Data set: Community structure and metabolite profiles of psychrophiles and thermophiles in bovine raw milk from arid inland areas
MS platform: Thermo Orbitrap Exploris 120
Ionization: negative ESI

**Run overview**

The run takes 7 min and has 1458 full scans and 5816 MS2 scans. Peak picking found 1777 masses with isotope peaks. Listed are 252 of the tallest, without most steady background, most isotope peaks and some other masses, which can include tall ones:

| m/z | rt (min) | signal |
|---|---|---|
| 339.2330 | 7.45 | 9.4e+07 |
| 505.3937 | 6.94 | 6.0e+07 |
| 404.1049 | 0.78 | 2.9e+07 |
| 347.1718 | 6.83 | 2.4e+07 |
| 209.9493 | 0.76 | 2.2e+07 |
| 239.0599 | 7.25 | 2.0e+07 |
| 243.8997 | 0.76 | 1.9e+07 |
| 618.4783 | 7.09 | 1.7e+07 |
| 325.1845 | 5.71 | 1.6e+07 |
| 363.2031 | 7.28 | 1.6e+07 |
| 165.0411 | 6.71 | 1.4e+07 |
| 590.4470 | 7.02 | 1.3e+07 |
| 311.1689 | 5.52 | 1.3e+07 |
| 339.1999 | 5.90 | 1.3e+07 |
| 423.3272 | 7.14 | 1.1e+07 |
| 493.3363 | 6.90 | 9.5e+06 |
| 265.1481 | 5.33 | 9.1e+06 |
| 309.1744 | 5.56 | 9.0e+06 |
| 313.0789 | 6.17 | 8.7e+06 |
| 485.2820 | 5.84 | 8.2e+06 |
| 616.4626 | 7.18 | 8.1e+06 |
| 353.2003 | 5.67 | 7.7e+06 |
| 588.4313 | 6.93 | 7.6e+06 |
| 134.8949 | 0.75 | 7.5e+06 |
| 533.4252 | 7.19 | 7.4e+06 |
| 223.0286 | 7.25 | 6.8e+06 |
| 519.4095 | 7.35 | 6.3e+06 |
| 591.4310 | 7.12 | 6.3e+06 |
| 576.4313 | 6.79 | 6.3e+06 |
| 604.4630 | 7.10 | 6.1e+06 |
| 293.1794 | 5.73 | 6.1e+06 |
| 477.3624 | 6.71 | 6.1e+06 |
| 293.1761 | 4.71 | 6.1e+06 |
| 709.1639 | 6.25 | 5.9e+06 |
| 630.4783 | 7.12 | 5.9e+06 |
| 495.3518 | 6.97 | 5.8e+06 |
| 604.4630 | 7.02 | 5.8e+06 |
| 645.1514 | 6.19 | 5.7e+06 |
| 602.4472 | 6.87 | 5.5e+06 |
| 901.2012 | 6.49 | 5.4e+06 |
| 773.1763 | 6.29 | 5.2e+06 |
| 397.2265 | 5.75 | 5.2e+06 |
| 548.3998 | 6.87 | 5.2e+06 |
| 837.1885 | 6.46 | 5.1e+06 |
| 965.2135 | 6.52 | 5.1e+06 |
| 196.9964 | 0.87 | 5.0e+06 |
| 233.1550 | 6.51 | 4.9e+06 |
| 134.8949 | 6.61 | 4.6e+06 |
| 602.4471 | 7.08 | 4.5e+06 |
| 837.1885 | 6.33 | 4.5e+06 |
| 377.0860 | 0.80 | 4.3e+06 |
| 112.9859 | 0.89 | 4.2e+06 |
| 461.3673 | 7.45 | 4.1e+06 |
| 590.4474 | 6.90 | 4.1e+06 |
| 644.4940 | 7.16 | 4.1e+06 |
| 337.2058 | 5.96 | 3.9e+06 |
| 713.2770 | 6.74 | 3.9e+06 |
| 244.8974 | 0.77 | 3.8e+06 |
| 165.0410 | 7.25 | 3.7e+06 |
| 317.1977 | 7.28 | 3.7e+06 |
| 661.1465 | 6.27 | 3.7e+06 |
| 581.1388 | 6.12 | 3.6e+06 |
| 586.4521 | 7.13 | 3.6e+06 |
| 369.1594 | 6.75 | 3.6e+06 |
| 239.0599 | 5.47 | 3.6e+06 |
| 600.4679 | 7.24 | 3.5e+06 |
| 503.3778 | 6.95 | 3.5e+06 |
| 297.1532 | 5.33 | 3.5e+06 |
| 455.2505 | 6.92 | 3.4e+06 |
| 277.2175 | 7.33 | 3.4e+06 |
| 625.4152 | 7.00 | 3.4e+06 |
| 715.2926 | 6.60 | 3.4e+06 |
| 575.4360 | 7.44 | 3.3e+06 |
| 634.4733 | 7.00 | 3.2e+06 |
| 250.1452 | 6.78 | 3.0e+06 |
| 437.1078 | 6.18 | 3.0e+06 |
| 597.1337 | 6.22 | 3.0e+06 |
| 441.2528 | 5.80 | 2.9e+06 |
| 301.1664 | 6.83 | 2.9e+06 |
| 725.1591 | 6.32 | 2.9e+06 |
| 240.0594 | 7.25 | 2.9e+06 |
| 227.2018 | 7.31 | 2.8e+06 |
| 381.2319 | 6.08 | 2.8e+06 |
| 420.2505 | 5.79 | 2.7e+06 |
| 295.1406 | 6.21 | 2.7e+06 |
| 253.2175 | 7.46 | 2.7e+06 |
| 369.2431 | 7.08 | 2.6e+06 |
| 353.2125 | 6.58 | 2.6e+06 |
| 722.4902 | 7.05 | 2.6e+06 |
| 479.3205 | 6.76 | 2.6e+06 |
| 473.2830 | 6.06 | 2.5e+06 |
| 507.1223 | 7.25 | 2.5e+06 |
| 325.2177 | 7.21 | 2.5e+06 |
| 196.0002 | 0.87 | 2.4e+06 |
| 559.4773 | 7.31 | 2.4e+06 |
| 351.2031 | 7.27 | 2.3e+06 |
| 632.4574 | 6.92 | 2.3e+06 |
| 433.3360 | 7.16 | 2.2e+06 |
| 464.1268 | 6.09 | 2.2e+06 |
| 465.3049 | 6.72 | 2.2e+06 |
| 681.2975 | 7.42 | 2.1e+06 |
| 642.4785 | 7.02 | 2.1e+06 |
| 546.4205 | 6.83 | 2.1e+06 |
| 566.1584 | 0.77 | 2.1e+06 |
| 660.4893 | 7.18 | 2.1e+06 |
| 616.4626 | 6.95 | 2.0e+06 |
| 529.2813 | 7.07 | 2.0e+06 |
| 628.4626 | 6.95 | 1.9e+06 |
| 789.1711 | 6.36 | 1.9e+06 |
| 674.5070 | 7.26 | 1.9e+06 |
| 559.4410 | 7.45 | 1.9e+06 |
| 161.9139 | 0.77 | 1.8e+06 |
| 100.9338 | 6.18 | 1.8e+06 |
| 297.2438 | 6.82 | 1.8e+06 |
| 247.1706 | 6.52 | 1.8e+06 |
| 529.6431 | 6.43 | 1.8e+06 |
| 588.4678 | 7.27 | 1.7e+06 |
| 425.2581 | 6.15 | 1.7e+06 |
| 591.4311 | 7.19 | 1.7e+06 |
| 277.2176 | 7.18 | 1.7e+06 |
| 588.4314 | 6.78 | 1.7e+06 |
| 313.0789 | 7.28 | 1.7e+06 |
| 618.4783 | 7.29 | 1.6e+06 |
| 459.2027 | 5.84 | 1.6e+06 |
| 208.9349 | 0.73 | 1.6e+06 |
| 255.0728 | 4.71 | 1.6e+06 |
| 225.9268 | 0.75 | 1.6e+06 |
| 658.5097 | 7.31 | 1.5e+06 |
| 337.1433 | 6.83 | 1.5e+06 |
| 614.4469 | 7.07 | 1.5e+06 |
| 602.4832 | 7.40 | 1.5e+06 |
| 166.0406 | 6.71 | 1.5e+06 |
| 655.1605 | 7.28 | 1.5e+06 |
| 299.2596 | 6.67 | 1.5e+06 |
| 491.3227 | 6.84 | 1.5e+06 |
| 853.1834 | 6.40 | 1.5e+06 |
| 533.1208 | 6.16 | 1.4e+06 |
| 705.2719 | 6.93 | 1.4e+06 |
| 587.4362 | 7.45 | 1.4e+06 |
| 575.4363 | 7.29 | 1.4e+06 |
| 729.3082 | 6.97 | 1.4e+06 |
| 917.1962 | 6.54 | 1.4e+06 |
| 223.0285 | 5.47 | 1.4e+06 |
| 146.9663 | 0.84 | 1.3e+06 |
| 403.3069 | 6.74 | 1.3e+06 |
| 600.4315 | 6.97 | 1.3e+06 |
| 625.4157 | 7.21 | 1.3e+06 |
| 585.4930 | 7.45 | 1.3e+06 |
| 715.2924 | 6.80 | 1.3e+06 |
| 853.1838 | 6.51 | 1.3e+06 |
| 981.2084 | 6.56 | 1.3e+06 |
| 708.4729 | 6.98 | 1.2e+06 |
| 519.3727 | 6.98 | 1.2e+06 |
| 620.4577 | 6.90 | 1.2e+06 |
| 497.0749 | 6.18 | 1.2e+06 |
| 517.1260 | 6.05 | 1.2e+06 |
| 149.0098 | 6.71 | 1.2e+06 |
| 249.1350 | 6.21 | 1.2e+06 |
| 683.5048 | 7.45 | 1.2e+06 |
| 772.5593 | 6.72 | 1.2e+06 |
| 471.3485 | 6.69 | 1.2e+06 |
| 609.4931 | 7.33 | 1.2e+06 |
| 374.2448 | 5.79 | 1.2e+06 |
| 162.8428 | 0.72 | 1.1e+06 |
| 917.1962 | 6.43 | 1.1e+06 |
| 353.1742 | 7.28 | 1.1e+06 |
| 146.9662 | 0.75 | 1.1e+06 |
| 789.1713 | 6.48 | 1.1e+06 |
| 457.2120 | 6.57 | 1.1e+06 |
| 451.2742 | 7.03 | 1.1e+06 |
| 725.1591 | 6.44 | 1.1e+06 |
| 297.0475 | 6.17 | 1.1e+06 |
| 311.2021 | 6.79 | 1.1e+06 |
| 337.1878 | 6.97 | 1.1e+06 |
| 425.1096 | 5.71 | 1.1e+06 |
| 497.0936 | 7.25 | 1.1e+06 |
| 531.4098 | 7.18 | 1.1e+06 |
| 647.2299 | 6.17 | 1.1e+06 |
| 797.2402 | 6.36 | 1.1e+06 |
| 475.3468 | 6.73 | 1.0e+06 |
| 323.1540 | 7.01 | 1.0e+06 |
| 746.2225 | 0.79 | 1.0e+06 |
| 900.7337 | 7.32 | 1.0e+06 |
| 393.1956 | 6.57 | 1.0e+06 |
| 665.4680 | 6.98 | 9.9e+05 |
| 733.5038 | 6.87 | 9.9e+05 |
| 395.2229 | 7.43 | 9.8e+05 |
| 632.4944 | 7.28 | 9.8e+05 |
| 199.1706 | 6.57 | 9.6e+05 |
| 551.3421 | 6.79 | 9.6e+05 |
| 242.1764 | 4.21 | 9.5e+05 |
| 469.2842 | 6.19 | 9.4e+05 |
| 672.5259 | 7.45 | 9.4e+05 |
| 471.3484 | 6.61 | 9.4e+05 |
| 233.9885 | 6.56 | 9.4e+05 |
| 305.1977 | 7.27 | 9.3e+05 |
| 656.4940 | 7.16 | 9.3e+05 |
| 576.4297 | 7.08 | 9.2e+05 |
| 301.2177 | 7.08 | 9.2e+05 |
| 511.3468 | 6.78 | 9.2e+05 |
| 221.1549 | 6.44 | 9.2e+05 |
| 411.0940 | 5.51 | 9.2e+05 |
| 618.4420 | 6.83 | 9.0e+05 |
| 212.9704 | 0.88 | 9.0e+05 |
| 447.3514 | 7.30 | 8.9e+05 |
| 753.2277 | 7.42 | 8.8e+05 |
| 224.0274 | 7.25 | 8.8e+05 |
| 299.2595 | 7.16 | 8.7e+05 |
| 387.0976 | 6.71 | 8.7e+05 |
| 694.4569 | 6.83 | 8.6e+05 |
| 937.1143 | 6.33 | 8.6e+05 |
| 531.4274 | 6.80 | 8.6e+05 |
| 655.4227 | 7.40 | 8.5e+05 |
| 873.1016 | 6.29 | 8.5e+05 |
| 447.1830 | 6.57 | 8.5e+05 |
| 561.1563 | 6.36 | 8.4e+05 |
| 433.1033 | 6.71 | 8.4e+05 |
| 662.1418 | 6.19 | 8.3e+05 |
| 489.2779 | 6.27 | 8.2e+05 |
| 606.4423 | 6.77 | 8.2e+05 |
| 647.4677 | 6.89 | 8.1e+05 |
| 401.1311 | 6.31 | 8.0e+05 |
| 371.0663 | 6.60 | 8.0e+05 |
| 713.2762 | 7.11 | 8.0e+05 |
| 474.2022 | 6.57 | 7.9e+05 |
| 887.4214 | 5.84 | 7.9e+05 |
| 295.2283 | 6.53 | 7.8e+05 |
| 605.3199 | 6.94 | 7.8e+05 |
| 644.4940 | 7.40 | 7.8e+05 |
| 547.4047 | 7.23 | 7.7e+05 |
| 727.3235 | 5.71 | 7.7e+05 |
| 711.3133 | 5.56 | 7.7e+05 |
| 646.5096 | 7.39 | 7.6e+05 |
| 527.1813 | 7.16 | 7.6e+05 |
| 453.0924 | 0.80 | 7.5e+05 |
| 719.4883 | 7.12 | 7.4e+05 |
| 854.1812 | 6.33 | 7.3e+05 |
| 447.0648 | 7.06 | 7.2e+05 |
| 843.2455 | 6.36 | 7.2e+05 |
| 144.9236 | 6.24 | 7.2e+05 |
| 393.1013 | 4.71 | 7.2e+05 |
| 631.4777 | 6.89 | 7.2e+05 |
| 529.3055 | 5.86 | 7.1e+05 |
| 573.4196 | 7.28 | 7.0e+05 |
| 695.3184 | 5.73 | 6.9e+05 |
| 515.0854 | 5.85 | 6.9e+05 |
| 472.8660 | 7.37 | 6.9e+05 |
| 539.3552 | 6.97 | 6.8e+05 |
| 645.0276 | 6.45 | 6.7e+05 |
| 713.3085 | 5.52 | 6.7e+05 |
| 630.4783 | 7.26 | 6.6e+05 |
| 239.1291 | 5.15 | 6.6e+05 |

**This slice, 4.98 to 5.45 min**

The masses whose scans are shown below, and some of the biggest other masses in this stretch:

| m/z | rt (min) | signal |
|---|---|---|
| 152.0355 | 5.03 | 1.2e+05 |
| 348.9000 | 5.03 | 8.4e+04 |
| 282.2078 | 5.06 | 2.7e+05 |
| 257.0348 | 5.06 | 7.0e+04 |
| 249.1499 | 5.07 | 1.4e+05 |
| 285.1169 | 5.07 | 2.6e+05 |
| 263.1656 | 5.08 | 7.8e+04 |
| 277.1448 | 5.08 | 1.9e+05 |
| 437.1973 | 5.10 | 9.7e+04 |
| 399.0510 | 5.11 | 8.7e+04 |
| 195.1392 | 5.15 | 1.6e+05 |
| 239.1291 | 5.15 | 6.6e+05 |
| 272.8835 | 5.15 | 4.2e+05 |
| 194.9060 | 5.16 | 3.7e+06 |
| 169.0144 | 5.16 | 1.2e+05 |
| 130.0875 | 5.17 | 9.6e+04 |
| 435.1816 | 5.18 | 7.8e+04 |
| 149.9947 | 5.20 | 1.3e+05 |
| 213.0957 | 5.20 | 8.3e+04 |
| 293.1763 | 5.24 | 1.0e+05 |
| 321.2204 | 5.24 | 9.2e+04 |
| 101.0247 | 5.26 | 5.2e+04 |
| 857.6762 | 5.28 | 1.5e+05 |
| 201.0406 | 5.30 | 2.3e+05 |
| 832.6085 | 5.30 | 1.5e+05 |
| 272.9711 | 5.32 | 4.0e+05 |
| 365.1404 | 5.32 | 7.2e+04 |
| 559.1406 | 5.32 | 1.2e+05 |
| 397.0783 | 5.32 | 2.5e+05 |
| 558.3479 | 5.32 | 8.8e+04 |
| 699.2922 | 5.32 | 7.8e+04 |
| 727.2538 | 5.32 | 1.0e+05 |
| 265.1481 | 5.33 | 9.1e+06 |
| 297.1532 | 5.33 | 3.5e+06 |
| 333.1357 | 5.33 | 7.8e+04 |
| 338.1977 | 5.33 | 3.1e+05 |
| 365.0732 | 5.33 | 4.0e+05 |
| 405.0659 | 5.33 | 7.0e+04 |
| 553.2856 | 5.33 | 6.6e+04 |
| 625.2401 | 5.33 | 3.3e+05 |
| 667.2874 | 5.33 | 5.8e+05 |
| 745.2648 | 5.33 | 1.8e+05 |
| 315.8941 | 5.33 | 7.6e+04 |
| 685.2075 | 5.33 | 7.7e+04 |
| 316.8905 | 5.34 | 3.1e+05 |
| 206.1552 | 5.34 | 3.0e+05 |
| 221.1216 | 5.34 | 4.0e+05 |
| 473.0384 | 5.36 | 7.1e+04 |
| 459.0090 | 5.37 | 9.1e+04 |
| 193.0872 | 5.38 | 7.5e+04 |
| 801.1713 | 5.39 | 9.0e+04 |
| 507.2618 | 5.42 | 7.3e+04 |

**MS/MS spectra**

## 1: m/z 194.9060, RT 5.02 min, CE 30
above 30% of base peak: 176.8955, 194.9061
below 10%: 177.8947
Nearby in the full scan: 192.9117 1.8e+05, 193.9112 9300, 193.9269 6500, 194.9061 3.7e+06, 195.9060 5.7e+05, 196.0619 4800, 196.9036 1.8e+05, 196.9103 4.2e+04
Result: Reads as inorganic or metal-containing ion. (p = 0.80)

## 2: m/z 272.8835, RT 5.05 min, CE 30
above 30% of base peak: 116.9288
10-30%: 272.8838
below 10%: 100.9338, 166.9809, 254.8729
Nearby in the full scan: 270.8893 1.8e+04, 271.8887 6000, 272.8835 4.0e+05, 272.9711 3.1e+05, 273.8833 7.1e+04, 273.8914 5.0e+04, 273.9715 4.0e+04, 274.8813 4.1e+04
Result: Reads as inorganic or metal-containing ion. (p = 0.80)

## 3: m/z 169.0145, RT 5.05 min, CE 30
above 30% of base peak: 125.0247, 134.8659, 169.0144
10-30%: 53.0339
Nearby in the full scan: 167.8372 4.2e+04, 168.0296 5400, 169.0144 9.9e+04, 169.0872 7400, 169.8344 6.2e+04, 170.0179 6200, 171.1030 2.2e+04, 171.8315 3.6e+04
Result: Likely formula C7H6O5 ([M-H]-, ion C7H5O5-). (p = 0.89).
Peak assignments:
- 169.0144 = precursor
- 125.0247 = C6H5O3- loss of CO2

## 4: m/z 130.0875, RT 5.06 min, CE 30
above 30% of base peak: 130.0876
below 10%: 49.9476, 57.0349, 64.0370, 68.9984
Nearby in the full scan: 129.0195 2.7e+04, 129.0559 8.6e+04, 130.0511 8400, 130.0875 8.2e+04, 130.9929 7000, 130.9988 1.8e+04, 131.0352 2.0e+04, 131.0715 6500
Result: Likely formula C6H13NO2 ([M-H]-, ion C6H12NO2-). (p = 0.82).
Peak assignments:
- 130.0876 = precursor
- 68.9984 = C3HO2-
- 57.0349 = C3H5O- loss of C3H7NO

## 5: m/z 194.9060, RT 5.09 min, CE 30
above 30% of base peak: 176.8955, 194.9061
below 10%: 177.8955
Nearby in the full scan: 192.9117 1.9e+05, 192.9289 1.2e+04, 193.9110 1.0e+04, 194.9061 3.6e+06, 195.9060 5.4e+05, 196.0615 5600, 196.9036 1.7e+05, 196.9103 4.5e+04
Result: Reads as inorganic or metal-containing ion. (p = 0.80)

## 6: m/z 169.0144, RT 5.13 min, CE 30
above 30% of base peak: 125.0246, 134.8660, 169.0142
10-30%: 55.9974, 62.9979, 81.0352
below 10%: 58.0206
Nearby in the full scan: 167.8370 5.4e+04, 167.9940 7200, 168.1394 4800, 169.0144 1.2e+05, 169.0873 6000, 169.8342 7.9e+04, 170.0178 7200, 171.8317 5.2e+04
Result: Likely formula C7H6O5 ([M-H]-, ion C7H5O5-). (p = 0.95).
Ranked candidates for C7H6O5 [M-H]-:
- 0.43 Phloroglucinol carboxylic acid, O=C(O)c1c(O)cc(O)cc1O
- 0.14 Gallic acid, O=C(O)c1cc(O)c(O)c(O)c1
- 0.08 2,3-dihydroxy-6-oxocyclohexa-1,3-diene-1-carboxylic acid, O=C(O)C1=C(O)C(O)=CCC1=O
- 0.35 other
Peak assignments:
- 169.0142 = precursor
- 125.0246 = C6H5O3- loss of CO2
- 81.0352 = C5H5O- loss of C2O4

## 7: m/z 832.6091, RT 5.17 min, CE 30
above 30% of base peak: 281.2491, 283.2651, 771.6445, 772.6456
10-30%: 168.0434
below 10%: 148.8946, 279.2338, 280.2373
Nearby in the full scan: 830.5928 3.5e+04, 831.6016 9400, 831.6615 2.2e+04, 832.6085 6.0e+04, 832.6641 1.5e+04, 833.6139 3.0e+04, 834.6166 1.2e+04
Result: [M+HCOO]- of PC 36:1, C44H86NO8P. (p = 0.97).
Peak assignments:
- 283.2651 = C18H35O2-
- 281.2491 = C18H33O2-
- 279.2338 = C18H31O2-
- 168.0434 = C4H11NO4P-

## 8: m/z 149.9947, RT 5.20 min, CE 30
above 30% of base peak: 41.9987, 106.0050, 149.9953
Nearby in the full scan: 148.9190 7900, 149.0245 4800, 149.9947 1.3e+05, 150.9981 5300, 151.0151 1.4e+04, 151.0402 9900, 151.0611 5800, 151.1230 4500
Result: Likely formula C5HN3O3 ([M-H]-, ion C5N3O3-). (p = 0.91).
Ranked candidates for C5HN3O3 [M-H]-:
- 0.20 [1,3]oxazolo[5,4-d]pyrimidine-2,5-dione, O=C1N=CC2=NC(=O)OC2=N1
- 0.80 other
Peak assignments:
- 149.9953 = precursor
- 106.0050 = C4N3O- loss of CO2

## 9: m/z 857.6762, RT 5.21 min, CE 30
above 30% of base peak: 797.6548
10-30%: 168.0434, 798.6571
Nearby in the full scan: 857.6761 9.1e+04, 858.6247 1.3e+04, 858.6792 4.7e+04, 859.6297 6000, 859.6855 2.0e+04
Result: sphingomyelin; SM 42:2;O2; C47H93N2O6P; [M+HCOO]-. Sum composition; the individual chains are not resolved.
Peak assignments:
- 797.6548 = C46H90N2O6P- loss of C2H4O2
- 168.0434 = C4H11NO4P-

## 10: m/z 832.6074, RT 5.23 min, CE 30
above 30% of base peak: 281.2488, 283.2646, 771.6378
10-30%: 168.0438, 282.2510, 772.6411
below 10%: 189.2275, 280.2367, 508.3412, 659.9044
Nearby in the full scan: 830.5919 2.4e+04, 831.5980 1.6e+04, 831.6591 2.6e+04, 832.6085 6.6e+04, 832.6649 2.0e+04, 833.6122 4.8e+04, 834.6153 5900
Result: [M+HCOO]- of PC 36:1, C44H86NO8P. (p = 0.97).
Peak assignments:
- 508.3412 = C25H51NO7P-
- 283.2646 = C18H35O2-
- 281.2488 = C18H33O2-
- 168.0438 = C4H11NO4P-

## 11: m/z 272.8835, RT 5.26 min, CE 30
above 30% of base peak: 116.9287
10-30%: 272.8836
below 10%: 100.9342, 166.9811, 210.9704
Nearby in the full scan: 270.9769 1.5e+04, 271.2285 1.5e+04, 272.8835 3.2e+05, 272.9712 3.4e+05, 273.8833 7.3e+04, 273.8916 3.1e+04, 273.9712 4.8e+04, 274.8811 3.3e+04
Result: Reads as inorganic or metal-containing ion. (p = 0.80) The spectrum may be mixed.

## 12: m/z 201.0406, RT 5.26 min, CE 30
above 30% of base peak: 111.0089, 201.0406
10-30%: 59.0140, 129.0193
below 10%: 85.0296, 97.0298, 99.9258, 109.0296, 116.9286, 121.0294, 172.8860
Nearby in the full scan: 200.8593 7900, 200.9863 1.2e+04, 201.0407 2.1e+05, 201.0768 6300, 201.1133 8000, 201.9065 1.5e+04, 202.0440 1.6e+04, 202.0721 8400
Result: Ion formula C8H9O6-; adduct and structure open. (p = 1.00).
Peak assignments:
- 201.0406 = precursor
- 129.0193 = C5H5O4- loss of C3H4O2
- 121.0294 = C7H5O2- loss of CH4O4
- 111.0089 = C5H3O3- loss of C3H6O3
- 109.0296 = C6H5O2- loss of C2H4O4
- 97.0298 = C5H5O2- loss of C3H4O4
- 85.0296 = C4H5O2- loss of C4H4O4
- 59.0140 = C2H3O2- loss of C6H6O4

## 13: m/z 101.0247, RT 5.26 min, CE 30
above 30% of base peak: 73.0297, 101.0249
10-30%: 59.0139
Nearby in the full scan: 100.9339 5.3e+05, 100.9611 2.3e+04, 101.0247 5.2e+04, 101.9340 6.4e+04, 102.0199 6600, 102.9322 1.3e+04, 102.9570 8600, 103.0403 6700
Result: Ion formula C4H5O3-; adduct and structure open. (p = 1.00).
Peak assignments:
- 101.0249 = precursor
- 73.0297 = C3H5O2- loss of CO
- 59.0139 = C2H3O2- loss of C2H2O

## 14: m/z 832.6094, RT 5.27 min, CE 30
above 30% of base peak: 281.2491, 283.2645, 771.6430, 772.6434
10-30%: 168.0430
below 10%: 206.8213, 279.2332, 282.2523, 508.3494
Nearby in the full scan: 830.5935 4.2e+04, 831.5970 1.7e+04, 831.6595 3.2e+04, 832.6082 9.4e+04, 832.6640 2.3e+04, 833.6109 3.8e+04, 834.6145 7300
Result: [M+HCOO]- of PC 36:1, C44H86NO8P. (p = 0.97).
Peak assignments:
- 283.2645 = C18H35O2-
- 281.2491 = C18H33O2-
- 279.2332 = C18H31O2-
- 168.0430 = C4H11NO4P-

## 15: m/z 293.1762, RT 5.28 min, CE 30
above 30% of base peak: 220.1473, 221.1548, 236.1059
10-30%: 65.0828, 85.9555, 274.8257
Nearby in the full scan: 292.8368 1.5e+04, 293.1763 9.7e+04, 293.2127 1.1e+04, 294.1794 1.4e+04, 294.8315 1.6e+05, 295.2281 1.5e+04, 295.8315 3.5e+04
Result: Likely formula C17H26O4 ([M-H]-, ion C17H25O4-). (p = 0.96).
Ranked candidates for C17H26O4 [M-H]-:
- 0.36 CC(C)(C)C1=CC(O)(CCC(=O)O)C=C(C(C)(C)C)C1=O
- 0.04 CCOC(=O)C1=CC(O)(C(C)(C)C)C(=O)C(C(C)(C)C)=C1
- 0.04 (3,5-ditert-butyl-4-hydroxyphenyl) 3-hydroxypropanoate, CC(C)(C)c1cc(OC(=O)CCO)cc(C(C)(C)C)c1O
- 0.56 other
Peak assignments:
- 236.1059 = C13H16O4-•
- 221.1548 = C14H21O2- loss of C3H4O2
- 220.1473 = C14H20O2-•

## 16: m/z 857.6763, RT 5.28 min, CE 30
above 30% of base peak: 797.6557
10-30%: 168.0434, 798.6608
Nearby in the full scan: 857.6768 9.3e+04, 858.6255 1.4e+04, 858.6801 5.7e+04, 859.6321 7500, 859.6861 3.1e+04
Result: Fragments are those of a sphingomyelin. Mass fits SM 42:2;O2, C47H93N2O6P, as [M+HCOO]-. Sum composition; the individual chains are not resolved.
Peak assignments:
- 797.6557 = C46H90N2O6P- loss of C2H4O2
- 168.0434 = C4H11NO4P-

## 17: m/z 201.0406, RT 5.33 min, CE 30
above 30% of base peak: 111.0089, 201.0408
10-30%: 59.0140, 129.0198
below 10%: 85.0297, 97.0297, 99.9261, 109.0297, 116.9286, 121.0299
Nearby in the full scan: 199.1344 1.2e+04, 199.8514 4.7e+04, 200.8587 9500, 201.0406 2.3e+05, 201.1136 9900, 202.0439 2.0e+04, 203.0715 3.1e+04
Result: Ion formula C8H9O6-; adduct and structure open. (p = 1.00).
Peak assignments:
- 201.0408 = precursor
- 129.0198 = C5H5O4- loss of C3H4O2
- 121.0299 = C7H5O2- loss of CH4O4
- 111.0089 = C5H3O3- loss of C3H6O3
- 109.0297 = C6H5O2- loss of C2H4O4
- 97.0297 = C5H5O2- loss of C3H4O4
- 85.0297 = C4H5O2- loss of C4H4O4
- 59.0140 = C2H3O2- loss of C6H6O4

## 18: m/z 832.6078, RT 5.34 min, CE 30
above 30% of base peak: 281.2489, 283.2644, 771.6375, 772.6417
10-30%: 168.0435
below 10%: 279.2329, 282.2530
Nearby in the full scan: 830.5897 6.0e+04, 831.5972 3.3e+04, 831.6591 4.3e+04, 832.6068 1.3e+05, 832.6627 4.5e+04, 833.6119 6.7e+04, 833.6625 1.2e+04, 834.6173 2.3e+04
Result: [M+HCOO]- of PC 36:1, C44H86NO8P. (p = 0.98).
Peak assignments:
- 283.2644 = C18H35O2-
- 281.2489 = C18H33O2-
- 279.2329 = C18H31O2-
- 168.0435 = C4H11NO4P-

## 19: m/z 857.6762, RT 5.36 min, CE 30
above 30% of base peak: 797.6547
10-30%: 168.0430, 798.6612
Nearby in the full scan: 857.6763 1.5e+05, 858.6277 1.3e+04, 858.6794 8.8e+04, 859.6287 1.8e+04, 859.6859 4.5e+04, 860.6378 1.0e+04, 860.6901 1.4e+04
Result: sphingomyelin; SM 42:2;O2; C47H93N2O6P; [M+HCOO]-. Only the total of carbons and double bonds is known.
Peak assignments:
- 797.6547 = C46H90N2O6P- loss of C2H4O2
- 168.0430 = C4H11NO4P-

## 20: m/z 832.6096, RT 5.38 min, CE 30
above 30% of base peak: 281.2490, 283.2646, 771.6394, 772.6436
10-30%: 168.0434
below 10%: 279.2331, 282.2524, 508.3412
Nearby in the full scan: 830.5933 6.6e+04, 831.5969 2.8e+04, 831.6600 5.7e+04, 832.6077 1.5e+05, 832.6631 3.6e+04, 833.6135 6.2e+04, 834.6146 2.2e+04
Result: [M+HCOO]- of PC 36:1, C44H86NO8P. (p = 0.98).
Peak assignments:
- 508.3412 = C25H51NO7P-
- 283.2646 = C18H35O2-
- 281.2490 = C18H33O2-
- 279.2331 = C18H31O2-
- 168.0434 = C4H11NO4P-

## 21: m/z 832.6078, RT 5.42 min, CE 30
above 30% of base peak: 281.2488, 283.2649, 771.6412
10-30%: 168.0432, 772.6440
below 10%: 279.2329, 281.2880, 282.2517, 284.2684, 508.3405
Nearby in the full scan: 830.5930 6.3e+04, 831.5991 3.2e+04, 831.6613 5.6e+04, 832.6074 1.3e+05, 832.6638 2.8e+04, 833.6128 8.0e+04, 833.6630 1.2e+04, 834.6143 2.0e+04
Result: [M+HCOO]- of PC 36:1, C44H86NO8P. (p = 0.98).
Peak assignments:
- 508.3405 = C25H51NO7P-
- 283.2649 = C18H35O2-
- 281.2488 = C18H33O2-
- 279.2329 = C18H31O2-
- 168.0432 = C4H11NO4P-

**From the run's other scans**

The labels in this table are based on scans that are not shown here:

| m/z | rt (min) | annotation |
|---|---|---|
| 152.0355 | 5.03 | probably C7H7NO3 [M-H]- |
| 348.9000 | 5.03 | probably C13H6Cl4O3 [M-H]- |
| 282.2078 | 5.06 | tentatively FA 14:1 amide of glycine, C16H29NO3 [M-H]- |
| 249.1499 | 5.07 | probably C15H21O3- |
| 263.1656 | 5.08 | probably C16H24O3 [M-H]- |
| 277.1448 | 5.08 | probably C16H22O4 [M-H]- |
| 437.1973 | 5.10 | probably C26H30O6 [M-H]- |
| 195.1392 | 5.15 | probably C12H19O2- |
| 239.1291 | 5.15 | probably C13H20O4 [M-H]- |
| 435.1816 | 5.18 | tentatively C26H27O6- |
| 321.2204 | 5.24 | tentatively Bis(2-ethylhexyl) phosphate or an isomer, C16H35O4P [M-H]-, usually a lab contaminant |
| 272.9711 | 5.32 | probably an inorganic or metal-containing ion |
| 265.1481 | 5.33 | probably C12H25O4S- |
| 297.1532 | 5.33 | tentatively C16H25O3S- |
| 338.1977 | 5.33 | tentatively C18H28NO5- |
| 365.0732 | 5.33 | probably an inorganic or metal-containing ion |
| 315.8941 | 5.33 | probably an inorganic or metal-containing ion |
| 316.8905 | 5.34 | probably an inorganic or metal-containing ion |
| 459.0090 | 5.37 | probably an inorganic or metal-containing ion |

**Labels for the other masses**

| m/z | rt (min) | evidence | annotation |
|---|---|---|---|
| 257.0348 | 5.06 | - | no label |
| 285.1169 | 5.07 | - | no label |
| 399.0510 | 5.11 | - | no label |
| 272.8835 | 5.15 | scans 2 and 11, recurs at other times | probably an inorganic or metal-containing ion (perhaps background, or a peak's tail) |
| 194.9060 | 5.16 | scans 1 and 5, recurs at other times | probably an inorganic or metal-containing ion (perhaps background, or a peak's tail) |
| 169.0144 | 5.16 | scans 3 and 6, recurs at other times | probably C7H6O5 [M-H]- (perhaps background, or a peak's tail) |
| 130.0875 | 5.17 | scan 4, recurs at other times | probably C6H13NO2 [M-H]- (perhaps background, or a peak's tail) |
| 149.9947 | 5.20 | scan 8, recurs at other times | probably C5HN3O3 [M-H]- (perhaps background, or a peak's tail) |
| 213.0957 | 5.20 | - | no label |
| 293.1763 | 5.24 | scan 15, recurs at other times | probably C17H26O4 [M-H]- (perhaps background, or a peak's tail) |
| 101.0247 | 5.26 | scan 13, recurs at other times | C4H5O3- (perhaps background, or a peak's tail) |
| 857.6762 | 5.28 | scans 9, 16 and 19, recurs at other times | SM 42:2;O2, C47H93N2O6P [M+HCOO]- (perhaps background, or a peak's tail) |
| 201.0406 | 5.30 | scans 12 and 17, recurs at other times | C8H9O6- (perhaps background, or a peak's tail) |
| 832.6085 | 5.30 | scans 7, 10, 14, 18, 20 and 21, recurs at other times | PC 36:1, C44H86NO8P [M+HCOO]- (perhaps background, or a peak's tail) |
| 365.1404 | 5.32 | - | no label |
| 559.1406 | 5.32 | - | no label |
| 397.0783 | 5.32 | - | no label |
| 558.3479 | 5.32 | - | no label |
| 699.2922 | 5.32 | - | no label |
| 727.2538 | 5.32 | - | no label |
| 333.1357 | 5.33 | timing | probably [M-H+HCOONa]- of the molecule that gives 265.1481 (C12H26O4S) |
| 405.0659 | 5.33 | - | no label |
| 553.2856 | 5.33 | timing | probably [2M+Na-2H]- of the molecule that gives 265.1481 (C12H26O4S) |
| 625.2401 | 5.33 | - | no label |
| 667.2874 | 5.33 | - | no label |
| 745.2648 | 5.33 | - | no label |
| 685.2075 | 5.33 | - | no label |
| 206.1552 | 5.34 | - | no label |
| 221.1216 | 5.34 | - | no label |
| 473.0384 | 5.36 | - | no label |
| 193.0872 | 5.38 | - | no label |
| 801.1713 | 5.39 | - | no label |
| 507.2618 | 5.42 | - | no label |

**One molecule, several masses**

- At 5.33 min, 3 masses probably come from one molecule, C12H26O4S: 265.1481 [M-H]-, 333.1357 [M-H+HCOONa]- and 553.2856 [2M+Na-2H]-.